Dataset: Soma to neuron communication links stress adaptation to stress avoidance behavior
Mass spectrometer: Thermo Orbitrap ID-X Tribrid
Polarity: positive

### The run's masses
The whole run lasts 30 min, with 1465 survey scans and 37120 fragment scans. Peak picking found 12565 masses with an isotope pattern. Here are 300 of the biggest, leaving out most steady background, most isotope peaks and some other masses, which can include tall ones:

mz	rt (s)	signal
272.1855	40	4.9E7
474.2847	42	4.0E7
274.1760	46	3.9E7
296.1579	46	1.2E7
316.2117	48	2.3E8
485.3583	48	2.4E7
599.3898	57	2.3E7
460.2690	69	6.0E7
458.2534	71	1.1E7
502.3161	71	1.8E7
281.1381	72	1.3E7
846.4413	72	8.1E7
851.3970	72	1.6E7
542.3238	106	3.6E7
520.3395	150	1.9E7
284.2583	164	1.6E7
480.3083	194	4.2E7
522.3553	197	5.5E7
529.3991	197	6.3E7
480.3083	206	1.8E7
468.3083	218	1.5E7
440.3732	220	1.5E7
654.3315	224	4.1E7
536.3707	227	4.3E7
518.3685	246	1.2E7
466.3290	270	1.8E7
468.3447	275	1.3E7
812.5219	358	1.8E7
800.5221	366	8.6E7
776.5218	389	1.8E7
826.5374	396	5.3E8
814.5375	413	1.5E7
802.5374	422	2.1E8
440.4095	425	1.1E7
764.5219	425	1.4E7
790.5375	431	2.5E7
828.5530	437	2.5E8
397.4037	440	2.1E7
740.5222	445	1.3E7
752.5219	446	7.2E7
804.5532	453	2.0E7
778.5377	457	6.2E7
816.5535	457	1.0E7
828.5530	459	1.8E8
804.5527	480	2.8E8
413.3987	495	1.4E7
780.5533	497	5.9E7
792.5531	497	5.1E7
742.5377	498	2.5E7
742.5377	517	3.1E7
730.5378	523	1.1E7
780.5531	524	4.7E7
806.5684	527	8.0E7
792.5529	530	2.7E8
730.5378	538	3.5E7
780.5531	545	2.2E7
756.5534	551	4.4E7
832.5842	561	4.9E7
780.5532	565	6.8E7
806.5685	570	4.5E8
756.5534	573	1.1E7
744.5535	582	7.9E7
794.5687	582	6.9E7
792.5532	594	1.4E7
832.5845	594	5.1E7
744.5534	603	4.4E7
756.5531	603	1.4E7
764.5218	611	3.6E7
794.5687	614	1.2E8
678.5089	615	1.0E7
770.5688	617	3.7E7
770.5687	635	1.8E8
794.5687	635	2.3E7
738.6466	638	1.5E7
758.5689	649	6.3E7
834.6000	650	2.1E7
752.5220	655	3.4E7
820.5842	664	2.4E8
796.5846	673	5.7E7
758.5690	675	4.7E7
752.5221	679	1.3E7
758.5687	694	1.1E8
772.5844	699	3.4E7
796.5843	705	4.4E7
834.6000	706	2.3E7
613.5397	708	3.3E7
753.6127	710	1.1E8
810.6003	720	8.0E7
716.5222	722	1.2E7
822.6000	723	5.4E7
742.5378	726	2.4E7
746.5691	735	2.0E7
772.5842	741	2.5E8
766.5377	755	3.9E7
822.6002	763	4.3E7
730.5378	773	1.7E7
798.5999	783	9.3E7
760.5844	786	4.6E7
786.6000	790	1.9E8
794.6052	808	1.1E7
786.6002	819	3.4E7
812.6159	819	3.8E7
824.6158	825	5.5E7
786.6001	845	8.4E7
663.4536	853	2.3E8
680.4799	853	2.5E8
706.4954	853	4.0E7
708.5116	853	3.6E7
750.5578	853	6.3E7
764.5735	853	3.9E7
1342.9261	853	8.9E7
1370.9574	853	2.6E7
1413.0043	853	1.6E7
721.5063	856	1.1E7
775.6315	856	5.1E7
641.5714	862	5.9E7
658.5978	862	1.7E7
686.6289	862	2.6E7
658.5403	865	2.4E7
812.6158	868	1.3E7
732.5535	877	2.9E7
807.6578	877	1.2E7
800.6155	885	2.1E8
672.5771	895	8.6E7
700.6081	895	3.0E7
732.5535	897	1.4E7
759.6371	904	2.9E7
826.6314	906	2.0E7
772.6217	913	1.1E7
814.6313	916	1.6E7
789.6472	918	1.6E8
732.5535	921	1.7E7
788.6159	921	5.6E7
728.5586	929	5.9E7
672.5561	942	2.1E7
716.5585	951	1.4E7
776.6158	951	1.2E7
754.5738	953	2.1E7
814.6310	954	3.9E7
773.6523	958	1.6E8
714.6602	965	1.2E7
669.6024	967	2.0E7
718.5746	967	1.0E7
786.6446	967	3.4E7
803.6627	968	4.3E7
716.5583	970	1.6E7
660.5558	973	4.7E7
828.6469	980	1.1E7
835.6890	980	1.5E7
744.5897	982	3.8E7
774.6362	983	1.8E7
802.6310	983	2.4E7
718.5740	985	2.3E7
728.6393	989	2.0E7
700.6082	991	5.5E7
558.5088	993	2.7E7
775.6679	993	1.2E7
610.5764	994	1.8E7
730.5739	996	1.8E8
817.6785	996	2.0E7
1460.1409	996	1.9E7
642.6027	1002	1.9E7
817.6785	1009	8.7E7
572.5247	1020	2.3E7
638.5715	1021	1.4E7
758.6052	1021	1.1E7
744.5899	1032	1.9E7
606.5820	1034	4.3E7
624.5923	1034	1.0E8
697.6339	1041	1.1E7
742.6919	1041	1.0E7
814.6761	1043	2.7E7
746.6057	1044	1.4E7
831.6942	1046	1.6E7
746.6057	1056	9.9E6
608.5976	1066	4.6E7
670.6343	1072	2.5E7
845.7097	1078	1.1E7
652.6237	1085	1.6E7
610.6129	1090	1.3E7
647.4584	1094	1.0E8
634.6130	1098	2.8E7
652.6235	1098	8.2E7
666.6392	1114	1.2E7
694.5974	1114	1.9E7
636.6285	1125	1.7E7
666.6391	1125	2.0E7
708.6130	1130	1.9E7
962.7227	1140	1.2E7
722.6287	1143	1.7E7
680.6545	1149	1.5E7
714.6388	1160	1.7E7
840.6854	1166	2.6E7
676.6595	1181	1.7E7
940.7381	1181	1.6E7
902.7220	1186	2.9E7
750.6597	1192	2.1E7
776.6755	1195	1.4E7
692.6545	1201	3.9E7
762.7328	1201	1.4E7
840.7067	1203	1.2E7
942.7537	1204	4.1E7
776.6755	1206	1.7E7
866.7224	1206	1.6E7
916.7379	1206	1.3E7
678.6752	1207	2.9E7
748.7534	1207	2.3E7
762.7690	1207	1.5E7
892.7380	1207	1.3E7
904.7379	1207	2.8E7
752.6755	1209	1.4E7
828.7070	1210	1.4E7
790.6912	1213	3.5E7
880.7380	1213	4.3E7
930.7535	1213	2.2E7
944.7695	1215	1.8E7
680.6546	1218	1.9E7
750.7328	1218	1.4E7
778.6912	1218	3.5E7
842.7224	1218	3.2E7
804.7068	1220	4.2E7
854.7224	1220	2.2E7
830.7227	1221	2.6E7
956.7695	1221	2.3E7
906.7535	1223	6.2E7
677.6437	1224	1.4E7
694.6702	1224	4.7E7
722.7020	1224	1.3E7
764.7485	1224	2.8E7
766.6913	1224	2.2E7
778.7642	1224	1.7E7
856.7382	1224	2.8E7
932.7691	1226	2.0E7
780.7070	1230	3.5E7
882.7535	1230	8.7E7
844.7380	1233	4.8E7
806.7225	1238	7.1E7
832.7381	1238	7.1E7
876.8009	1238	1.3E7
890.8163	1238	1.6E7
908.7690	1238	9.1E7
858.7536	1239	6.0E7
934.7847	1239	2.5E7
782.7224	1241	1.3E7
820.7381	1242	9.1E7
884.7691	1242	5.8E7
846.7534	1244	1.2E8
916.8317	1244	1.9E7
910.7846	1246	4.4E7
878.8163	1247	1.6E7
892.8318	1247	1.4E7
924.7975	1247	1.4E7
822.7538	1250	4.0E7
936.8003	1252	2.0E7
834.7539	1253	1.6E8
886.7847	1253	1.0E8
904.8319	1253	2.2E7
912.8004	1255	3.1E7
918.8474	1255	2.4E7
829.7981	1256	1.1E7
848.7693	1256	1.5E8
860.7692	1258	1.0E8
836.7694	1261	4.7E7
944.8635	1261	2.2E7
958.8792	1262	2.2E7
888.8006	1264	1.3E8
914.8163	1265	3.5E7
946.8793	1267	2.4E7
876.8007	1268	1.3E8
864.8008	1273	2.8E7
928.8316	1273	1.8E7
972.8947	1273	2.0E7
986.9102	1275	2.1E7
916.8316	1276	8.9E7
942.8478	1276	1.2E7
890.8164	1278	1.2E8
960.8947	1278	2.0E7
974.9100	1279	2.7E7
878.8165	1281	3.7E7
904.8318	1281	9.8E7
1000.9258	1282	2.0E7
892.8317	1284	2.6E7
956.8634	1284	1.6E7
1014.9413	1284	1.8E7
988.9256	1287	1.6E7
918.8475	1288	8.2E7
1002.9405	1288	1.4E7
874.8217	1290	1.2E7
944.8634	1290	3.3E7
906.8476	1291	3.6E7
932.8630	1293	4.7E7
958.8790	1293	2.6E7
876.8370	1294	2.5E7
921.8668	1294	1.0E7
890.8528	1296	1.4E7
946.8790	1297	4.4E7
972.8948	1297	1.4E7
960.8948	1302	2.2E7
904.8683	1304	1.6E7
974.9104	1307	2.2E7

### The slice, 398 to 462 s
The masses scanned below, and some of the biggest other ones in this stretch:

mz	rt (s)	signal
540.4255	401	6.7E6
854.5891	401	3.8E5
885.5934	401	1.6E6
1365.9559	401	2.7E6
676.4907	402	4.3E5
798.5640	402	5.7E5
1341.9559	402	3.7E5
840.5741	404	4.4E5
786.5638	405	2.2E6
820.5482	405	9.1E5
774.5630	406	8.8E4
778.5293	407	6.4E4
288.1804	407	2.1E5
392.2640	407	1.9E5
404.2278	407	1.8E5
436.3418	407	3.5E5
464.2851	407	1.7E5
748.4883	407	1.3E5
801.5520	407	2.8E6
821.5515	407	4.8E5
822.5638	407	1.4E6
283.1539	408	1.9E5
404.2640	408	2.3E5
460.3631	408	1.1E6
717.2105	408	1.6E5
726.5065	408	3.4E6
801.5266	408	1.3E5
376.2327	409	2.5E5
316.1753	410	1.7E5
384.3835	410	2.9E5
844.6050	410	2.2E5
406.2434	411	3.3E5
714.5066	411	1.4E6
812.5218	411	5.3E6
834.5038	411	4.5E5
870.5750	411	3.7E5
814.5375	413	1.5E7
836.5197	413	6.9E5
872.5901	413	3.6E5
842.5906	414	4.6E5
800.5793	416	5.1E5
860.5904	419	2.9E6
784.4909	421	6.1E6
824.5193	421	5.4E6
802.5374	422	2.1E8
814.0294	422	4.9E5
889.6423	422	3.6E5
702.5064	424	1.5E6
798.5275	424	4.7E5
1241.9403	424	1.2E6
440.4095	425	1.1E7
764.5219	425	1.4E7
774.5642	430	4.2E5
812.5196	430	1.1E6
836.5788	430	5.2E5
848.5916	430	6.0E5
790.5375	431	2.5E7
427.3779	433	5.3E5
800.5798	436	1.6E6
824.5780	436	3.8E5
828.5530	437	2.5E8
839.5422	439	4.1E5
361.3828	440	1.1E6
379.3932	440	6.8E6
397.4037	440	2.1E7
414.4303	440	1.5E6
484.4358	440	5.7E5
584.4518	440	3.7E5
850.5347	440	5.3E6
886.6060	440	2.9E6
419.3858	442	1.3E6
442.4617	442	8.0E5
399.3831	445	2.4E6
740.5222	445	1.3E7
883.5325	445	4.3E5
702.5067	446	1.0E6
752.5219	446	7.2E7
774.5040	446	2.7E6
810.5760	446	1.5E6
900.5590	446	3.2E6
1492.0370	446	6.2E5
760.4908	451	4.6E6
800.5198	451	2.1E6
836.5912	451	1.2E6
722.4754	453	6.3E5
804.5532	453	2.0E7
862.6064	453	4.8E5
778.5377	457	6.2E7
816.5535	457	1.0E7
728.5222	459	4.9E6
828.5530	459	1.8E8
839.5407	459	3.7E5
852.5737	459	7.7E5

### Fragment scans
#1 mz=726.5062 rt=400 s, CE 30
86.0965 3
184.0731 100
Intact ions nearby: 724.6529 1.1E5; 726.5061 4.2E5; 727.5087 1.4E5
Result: [M+H]+ of PC 32:4, C40H72NO8P (rule-based lipid annotation).
Fragment ions:
  184.0731: C5H15NO4P+

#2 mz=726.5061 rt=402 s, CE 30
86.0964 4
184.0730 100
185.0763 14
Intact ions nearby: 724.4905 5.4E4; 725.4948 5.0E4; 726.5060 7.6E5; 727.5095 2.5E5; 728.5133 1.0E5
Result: Level 3: PC 32:4 | C40H72NO8P | [M+H]+.
Fragment ions:
  184.0730: C5H15NO4P+

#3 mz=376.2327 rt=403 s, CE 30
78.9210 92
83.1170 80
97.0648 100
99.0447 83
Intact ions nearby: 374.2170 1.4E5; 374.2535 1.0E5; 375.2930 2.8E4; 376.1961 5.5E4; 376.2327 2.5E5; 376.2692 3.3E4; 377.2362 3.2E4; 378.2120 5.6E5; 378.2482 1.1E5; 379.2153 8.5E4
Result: Tentative composition C18H34NO7+. A better scan would help confirm this. (p = 0.86).
Fragment ions:
  97.0648: C6H9O+
  99.0447: C5H7O2+

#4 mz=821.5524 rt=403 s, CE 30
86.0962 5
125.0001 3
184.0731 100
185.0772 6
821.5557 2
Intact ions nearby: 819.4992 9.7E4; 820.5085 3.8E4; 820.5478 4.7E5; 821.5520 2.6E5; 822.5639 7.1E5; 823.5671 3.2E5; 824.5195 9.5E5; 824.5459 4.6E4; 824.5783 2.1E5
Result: A weak lead: PC 38:7;O, C46H78NO9P, [M+H]+. What was isolated is the M+1 isotope of that ion. (p = 0.67)

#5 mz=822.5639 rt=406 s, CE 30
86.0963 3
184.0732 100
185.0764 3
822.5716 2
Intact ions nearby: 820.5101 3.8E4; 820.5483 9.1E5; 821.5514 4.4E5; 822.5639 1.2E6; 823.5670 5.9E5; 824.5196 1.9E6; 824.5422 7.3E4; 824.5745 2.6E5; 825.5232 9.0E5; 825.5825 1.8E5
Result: Ion C46H81NO9P+, likely [M+H]+ of C46H80NO9P; structure open. (p = 0.89). Likely class: Glycerophospholipids.
Fragment ions:
  184.0732: C5H15NO4P+
  822.5716: C46H81NO9P+ (precursor)

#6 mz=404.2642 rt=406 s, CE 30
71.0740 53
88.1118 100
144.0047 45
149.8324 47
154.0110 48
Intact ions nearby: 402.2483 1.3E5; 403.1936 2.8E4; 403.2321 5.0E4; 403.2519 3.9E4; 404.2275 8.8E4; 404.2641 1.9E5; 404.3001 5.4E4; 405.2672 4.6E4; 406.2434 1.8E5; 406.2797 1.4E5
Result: Tentative composition C20H38NO7+. A better scan would help confirm this. (p = 0.89).
Fragment ions:
  88.1118: C5H14N+
  144.0047: C5H4O5+•

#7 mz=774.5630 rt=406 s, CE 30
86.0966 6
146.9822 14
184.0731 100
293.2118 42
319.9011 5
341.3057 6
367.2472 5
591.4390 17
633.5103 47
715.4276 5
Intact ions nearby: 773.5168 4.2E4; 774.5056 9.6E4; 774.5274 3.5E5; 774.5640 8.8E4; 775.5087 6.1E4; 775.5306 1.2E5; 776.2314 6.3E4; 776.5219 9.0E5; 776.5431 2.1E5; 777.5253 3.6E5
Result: Ion C42H81NO9P+, likely [M+H]+ of C42H80NO9P; structure open. The spectrum may be mixed.

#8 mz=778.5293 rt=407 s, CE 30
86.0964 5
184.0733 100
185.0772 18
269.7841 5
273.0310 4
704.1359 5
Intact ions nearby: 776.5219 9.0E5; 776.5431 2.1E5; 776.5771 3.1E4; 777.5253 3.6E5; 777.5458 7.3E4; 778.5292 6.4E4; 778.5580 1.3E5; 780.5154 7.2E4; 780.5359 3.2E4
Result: Tentative composition C44H75NO8P+. What was isolated is the M+2 isotope of that ion. (p = 0.64) The spectrum may be mixed.

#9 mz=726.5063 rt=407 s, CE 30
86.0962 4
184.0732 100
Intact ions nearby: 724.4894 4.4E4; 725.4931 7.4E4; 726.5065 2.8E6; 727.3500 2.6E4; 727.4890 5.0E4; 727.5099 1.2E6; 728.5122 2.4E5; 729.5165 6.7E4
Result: Ion C40H73NO8P+, likely [M+H]+ of C40H72NO8P; structure open. (p = 0.95). Likely class: Glycerophospholipids.
Fragment ions:
  184.0732: C5H15NO4P+

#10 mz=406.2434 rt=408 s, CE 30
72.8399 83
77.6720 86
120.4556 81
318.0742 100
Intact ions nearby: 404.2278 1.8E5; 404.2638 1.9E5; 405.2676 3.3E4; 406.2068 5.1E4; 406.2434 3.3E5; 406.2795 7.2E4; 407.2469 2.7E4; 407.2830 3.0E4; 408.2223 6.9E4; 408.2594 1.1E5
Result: Tentative composition C19H36NO8+. A better scan would help confirm this. Some main peaks are unassigned, so the spectrum may be mixed.

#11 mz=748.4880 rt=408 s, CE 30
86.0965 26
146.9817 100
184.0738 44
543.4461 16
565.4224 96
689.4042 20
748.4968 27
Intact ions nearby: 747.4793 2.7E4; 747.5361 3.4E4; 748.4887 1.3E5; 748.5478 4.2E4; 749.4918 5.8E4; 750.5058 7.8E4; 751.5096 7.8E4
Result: Comes out with scan 1, and together they fit one molecule, C40H72NO8P, as [M+H]+ there and [M+Na]+ here. That would make the ion C40H72NNaO8P+.
Fragment ions:
  86.0965: C5H12N+
  146.9817: C2H5NaO4P+

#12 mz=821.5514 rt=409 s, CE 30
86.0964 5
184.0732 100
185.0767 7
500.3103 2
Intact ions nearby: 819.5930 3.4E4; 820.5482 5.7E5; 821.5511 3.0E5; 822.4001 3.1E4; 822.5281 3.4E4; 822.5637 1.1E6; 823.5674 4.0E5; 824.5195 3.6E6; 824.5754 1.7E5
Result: A weak lead: PC 38:7;O, C46H78NO9P, [M+H]+. What was isolated is the M+1 isotope of that ion. (p = 0.67)

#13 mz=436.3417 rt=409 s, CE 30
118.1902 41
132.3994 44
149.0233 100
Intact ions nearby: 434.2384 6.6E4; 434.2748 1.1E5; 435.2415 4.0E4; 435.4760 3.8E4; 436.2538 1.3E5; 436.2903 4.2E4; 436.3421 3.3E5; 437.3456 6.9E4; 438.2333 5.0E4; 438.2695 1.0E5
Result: Ion C26H46NO4+, likely [M+NH4]+ of C26H42O4; structure open. A better scan would help confirm this. (p = 0.90).
Fragment ions:
  149.0233: C8H5O3+

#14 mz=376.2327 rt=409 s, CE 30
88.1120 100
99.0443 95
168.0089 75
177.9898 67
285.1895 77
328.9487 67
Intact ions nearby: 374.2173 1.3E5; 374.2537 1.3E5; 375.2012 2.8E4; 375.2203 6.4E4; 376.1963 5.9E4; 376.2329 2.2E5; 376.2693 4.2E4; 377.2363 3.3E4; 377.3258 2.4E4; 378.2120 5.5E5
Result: Tentative composition C18H34NO7+. A better scan would help confirm this.

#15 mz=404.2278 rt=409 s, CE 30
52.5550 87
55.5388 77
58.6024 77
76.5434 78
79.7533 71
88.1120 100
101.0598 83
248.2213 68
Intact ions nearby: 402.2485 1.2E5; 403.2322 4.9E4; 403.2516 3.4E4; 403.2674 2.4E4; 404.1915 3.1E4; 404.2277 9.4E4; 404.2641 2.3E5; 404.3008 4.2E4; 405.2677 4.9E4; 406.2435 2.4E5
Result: Tentative composition C19H34NO8+. Some main peaks are unassigned, so the spectrum may be mixed. The spectrum may be mixed.

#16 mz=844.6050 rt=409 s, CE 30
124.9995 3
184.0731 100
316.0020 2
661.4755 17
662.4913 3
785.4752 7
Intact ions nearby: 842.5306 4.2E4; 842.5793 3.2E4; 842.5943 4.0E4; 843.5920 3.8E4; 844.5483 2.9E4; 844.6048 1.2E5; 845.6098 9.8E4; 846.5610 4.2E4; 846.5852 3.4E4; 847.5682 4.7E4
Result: A weak lead: PC 38:3;O2, C46H86NO10P, [M+H]+. (p = 0.59).
Fragment ions:
  184.0731: C5H15NO4P+

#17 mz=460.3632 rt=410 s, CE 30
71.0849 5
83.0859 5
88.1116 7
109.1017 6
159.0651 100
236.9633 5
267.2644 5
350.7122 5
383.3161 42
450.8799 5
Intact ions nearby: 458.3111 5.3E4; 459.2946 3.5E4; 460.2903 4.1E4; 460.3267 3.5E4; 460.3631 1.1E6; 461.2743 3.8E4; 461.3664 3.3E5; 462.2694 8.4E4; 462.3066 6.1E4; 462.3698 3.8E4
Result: Tentative composition C25H50NO6+.
Fragment ions:
  71.0849: C5H11+
  83.0859: C6H11+
  109.1017: C8H13+
  159.0651: C7H11O4+

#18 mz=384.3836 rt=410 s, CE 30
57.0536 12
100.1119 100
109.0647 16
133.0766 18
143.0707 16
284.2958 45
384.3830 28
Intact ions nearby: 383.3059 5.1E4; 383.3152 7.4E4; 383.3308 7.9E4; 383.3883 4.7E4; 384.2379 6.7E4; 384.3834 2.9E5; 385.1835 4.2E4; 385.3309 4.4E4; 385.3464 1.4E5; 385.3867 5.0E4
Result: Tentative composition C24H50NO2+. (p = 0.73).
Fragment ions:
  100.1119: C6H14N+
  109.0647: C7H9O+
  384.3830: C24H50NO2+ (precursor)

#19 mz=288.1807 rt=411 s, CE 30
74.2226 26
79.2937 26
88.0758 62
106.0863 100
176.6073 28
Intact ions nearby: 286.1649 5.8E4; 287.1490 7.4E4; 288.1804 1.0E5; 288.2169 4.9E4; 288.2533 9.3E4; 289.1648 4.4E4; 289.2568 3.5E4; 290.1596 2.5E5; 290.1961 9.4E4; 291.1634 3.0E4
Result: The ion is C14H26NO5+. A better scan would help confirm this. (p = 0.95) The spectrum may be mixed.
Fragment ions:
  88.0758: C4H10NO+
  106.0863: C4H12NO2+

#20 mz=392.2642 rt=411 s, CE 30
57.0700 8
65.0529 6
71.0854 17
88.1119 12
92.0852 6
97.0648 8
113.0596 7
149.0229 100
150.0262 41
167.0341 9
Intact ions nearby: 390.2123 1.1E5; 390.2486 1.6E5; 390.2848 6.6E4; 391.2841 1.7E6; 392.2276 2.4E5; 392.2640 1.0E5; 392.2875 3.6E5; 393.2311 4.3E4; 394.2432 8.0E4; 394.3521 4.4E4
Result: Tentative composition C19H38NO7+. This ion alone may not settle the call. (p = 0.63) The spectrum may be mixed.
Fragment ions:
  57.0700: C4H9+
  71.0854: C5H11+
  88.1119: C5H14N+
  97.0648: C6H9O+
  113.0596: C6H9O2+
  149.0229: C8H5O3+
  167.0341: C8H7O4+

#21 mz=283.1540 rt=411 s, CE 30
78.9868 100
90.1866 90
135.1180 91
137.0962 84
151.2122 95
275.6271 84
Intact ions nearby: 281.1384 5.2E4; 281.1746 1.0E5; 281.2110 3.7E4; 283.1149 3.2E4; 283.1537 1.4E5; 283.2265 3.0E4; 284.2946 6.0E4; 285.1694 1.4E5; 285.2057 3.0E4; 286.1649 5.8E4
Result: Tentative composition C15H23O5+. This ion alone may not settle the call. Some main peaks are unassigned, so the spectrum may be mixed.

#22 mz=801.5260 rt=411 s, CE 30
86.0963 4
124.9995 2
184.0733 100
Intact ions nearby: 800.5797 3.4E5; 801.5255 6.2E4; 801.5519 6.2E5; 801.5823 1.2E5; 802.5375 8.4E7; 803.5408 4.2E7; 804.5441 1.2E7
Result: Probably PC 38:9, C46H74NO8P, as [M+H]+. What was isolated is the M+1 isotope of that ion. (p = 0.89) The spectrum may be mixed.

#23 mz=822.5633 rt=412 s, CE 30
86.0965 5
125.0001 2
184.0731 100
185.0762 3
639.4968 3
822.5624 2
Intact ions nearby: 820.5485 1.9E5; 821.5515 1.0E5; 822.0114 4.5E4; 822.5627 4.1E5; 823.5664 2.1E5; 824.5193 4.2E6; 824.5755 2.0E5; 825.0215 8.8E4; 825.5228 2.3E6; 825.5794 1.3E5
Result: Tentative composition C44H82NNaO9P+. This ion alone may not settle the call. (p = 0.76).
Fragment ions:
  86.0965: C5H12N+
  822.5624: C44H82NNaO9P+ (precursor)

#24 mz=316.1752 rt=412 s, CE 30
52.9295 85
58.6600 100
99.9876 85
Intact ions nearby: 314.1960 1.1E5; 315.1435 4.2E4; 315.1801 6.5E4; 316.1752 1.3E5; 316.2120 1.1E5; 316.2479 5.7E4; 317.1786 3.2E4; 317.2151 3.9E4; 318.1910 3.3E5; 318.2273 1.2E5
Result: Tentative composition C15H26NO6+. A better scan would help confirm this. Some main peaks are unassigned, so the spectrum may be mixed. The spectrum may be mixed.

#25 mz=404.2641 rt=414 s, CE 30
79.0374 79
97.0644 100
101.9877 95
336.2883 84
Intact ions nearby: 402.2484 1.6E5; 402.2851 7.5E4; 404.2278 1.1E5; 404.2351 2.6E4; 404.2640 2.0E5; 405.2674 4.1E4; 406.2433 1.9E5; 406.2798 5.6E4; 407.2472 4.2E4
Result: Tentative composition C20H38NO7+. Some main peaks are unassigned, so the spectrum may be mixed.

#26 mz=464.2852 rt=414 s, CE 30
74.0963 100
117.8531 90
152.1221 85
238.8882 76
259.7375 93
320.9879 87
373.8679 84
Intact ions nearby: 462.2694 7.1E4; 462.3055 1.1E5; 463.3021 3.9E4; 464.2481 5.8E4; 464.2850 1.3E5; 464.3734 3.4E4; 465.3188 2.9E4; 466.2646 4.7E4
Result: Tentative composition C22H42NO9+. This ion alone may not settle the call. Some main peaks are unassigned, so the spectrum may be mixed.

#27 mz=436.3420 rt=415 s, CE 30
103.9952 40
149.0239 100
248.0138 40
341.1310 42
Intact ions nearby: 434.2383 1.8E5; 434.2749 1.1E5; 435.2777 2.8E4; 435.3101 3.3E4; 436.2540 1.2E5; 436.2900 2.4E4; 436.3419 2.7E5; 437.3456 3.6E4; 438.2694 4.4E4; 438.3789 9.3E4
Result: The ion is C26H46NO4+. A better scan would help confirm this. Some main peaks are unassigned, so the spectrum may be mixed.

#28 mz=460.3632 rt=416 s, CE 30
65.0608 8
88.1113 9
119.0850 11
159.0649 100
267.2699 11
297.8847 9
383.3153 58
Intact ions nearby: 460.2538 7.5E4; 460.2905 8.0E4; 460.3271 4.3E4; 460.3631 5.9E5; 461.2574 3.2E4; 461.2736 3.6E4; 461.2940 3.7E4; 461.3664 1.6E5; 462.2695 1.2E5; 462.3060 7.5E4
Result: Tentative composition C25H50NO6+.
Fragment ions:
  119.0850: C9H11+
  159.0649: C7H11O4+
  383.3153: C23H43O4+

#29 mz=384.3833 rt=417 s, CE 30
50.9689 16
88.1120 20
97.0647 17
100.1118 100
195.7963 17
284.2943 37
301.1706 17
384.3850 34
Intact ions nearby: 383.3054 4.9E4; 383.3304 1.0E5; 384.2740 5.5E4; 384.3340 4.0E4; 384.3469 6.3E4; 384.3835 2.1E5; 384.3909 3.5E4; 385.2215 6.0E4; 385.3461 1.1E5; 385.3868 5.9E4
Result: Ion C24H50NO2+, likely [M+H]+ of C24H49NO2; structure open. (p = 0.84) Likely class: Fatty Acyls. The spectrum may be mixed.
Fragment ions:
  88.1120: C5H14N+
  97.0647: C6H9O+
  100.1118: C6H14N+
  284.2943: C18H38NO+
  384.3850: C24H50NO2+ (precursor)

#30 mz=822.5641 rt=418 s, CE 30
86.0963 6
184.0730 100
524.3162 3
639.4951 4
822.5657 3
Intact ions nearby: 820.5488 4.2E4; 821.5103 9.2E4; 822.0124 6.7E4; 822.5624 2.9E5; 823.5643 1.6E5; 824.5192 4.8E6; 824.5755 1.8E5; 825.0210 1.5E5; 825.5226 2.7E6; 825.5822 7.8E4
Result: Probably PC 38:6;O, C46H80NO9P, as [M+H]+. (p = 0.88).
Fragment ions:
  86.0963: C5H12N+
  184.0730: C5H15NO4P+
  822.5657: C46H81NO9P+ (precursor)

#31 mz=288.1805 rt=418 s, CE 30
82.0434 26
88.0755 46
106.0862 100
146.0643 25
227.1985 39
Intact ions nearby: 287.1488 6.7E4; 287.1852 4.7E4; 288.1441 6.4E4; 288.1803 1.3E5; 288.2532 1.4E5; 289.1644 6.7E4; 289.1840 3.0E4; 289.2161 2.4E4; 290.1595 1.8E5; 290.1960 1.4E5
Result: Tentative composition C14H26NO5+. (p = 0.79) The spectrum may be mixed.
Fragment ions:
  88.0755: C4H10NO+
  106.0862: C4H12NO2+

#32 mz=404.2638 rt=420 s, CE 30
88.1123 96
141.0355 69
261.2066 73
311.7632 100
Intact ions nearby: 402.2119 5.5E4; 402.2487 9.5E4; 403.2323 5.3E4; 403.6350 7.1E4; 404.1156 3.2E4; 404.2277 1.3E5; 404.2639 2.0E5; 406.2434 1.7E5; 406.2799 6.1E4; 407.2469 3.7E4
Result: Tentative composition C20H38NO7+. A better scan would help confirm this. The spectrum may be mixed.

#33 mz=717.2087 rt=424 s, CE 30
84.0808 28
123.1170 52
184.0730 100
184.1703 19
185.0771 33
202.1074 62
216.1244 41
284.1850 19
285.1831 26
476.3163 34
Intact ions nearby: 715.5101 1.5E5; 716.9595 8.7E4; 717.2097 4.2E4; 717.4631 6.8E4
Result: By mass alone: 123.1170 C9H15+, 84.0808 C5H10N+. Commonly read as 84.0808 (lysine or pipecolate immonium), though other structures fit. The spectrum may be mixed.

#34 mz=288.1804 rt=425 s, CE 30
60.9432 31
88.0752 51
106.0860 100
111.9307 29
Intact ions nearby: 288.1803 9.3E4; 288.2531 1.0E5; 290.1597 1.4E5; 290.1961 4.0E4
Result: The ion is C14H26NO5+. (p = 0.91).
Fragment ions:
  88.0752: C4H10NO+
  106.0860: C4H12NO2+

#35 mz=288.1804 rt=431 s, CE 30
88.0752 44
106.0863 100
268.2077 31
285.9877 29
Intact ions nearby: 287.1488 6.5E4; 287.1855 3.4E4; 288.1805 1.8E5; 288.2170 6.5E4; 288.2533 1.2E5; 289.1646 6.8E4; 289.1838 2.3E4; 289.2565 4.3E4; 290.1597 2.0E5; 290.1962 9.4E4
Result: The ion is C14H26NO5+. (p = 0.93).
Fragment ions:
  88.0752: C4H10NO+
  106.0863: C4H12NO2+

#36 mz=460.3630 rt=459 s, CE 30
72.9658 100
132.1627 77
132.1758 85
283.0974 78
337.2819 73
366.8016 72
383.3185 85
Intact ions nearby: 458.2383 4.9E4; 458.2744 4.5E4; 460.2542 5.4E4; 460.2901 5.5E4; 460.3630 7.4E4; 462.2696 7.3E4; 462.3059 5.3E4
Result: The ion is C25H50NO6+. A better scan would help confirm this. Some main peaks are unassigned, so the spectrum may be mixed. The spectrum may be mixed.

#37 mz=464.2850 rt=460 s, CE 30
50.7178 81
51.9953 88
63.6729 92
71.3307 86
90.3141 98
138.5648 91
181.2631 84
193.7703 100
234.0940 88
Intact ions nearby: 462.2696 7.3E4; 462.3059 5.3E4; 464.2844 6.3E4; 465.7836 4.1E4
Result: Tentative composition C22H42NO9+. This ion alone may not settle the call. Some main peaks are unassigned, so the spectrum may be mixed.

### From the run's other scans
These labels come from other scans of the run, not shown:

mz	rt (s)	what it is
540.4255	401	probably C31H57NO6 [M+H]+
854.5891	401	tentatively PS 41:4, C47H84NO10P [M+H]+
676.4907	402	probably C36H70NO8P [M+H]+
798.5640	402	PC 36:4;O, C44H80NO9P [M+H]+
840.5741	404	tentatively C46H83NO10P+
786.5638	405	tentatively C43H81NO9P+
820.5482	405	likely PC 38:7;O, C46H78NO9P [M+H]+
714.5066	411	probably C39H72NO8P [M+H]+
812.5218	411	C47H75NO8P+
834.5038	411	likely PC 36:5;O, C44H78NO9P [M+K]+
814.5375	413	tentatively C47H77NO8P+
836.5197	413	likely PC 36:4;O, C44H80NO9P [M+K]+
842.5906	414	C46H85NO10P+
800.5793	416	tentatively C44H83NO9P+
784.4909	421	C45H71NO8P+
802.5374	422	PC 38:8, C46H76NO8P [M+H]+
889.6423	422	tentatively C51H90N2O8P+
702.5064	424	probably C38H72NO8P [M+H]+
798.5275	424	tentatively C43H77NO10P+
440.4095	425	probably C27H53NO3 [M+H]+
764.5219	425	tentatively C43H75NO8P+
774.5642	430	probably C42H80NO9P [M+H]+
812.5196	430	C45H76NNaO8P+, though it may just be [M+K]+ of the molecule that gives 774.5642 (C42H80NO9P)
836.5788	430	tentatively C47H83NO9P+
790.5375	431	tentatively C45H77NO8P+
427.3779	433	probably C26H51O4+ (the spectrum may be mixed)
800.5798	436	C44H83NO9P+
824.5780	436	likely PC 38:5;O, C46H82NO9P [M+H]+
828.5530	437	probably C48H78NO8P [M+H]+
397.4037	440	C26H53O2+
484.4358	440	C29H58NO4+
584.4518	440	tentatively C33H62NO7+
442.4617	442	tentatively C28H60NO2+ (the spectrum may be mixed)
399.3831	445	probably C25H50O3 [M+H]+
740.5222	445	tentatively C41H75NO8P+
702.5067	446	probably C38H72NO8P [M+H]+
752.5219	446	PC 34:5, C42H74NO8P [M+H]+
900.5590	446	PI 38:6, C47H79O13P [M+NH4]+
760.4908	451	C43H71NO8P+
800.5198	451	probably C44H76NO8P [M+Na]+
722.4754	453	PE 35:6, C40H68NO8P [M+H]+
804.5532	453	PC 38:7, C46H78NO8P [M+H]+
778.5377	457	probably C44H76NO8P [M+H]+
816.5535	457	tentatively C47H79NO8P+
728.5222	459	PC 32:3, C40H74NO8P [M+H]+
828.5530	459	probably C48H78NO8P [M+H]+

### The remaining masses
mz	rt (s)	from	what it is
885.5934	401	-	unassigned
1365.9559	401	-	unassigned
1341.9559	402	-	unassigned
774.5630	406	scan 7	probably C42H80NO9P [M+H]+ (the spectrum may be mixed)
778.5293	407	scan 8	perhaps an isotope peak of C44H75NO8P+
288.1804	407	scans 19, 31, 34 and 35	probably C14H26NO5+ (the spectrum may be mixed)
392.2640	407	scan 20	tentatively C19H38NO7+ (the spectrum may be mixed)
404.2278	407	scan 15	tentatively C19H34NO8+ (the spectrum may be mixed)
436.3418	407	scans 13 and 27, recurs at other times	probably C26H42O4 [M+NH4]+ (perhaps background, or a peak's tail)
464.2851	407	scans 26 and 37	tentatively C22H42NO9+ (the spectrum may be mixed)
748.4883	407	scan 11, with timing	probably [M+Na]+ of the molecule that gives 726.5065 (PC 32:4)
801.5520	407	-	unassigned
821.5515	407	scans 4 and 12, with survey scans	probably an isotope peak of 820.5482
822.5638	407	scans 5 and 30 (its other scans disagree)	likely PC 38:6;O, C46H80NO9P [M+H]+
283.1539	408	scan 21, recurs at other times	tentatively C15H23O5+ (the spectrum may be mixed) (perhaps background, or a peak's tail)
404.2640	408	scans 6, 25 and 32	tentatively C20H38NO7+
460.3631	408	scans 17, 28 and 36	tentatively C25H50NO6+
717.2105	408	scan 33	unassigned
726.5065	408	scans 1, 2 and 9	PC 32:4, C40H72NO8P [M+H]+
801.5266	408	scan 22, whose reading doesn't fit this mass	unassigned
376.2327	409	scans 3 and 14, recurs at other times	tentatively C18H34NO7+ (perhaps background, or a peak's tail)
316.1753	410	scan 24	tentatively C15H26NO6+ (the spectrum may be mixed)
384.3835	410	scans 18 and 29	probably C24H49NO2 [M+H]+ (the spectrum may be mixed)
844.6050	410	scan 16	tentatively PC 38:3;O2, C46H86NO10P [M+H]+
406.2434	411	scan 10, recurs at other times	tentatively C19H36NO8+ (the spectrum may be mixed) (perhaps background, or a peak's tail)
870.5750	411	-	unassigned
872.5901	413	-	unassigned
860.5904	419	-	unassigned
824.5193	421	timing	probably [M+Na]+ of the molecule that gives 802.5374 (PC 38:8)
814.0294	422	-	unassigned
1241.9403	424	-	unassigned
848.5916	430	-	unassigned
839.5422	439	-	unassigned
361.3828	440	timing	probably [M+H-2H2O]+ of the molecule that gives 397.4037 (C26H52O2)
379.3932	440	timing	probably [M+H-H2O]+ of the molecule that gives 397.4037 (C26H52O2)
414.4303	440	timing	probably [M+NH4]+ of the molecule that gives 397.4037 (C26H52O2)
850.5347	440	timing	probably [M+Na]+ of the molecule that gives 828.5530 (C48H78NO8P)
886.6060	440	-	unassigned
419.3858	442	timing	probably [M+Na]+ of the molecule that gives 397.4037 (C26H52O2)
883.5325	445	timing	probably [M+H]+ of the molecule that gives 900.5590 (PI 38:6)
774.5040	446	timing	probably [M+Na]+ of the molecule that gives 752.5219 (PC 34:5)
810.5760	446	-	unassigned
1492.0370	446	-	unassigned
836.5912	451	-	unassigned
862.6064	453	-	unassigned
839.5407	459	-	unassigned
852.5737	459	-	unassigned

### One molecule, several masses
- At 408 s, 2 masses probably come from one molecule, PC 32:4 (C40H72NO8P): 726.5065 [M+H]+ and 748.4883 [M+Na]+.
- At 422 s, 2 masses probably come from one molecule, PC 38:8 (C46H76NO8P): 802.5374 [M+H]+ and 824.5193 [M+Na]+.
- At 437 s, 2 masses probably come from one molecule, C48H78NO8P: 828.5530 [M+H]+ and 850.5347 [M+Na]+.
- At 440 s, 5 masses probably come from one molecule, C26H52O2: 397.4037 [M+H]+, 419.3858 [M+Na]+, 414.4303 [M+NH4]+, 379.3932 [M+H-H2O]+ and 361.3828 [M+H-2H2O]+.
- At 446 s, 2 masses probably come from one molecule, PC 34:5 (C42H74NO8P): 752.5219 [M+H]+ and 774.5040 [M+Na]+.
- At 446 s, 2 masses probably come from one molecule, PI 38:6 (C47H79O13P): 900.5590 [M+NH4]+ and 883.5325 [M+H]+.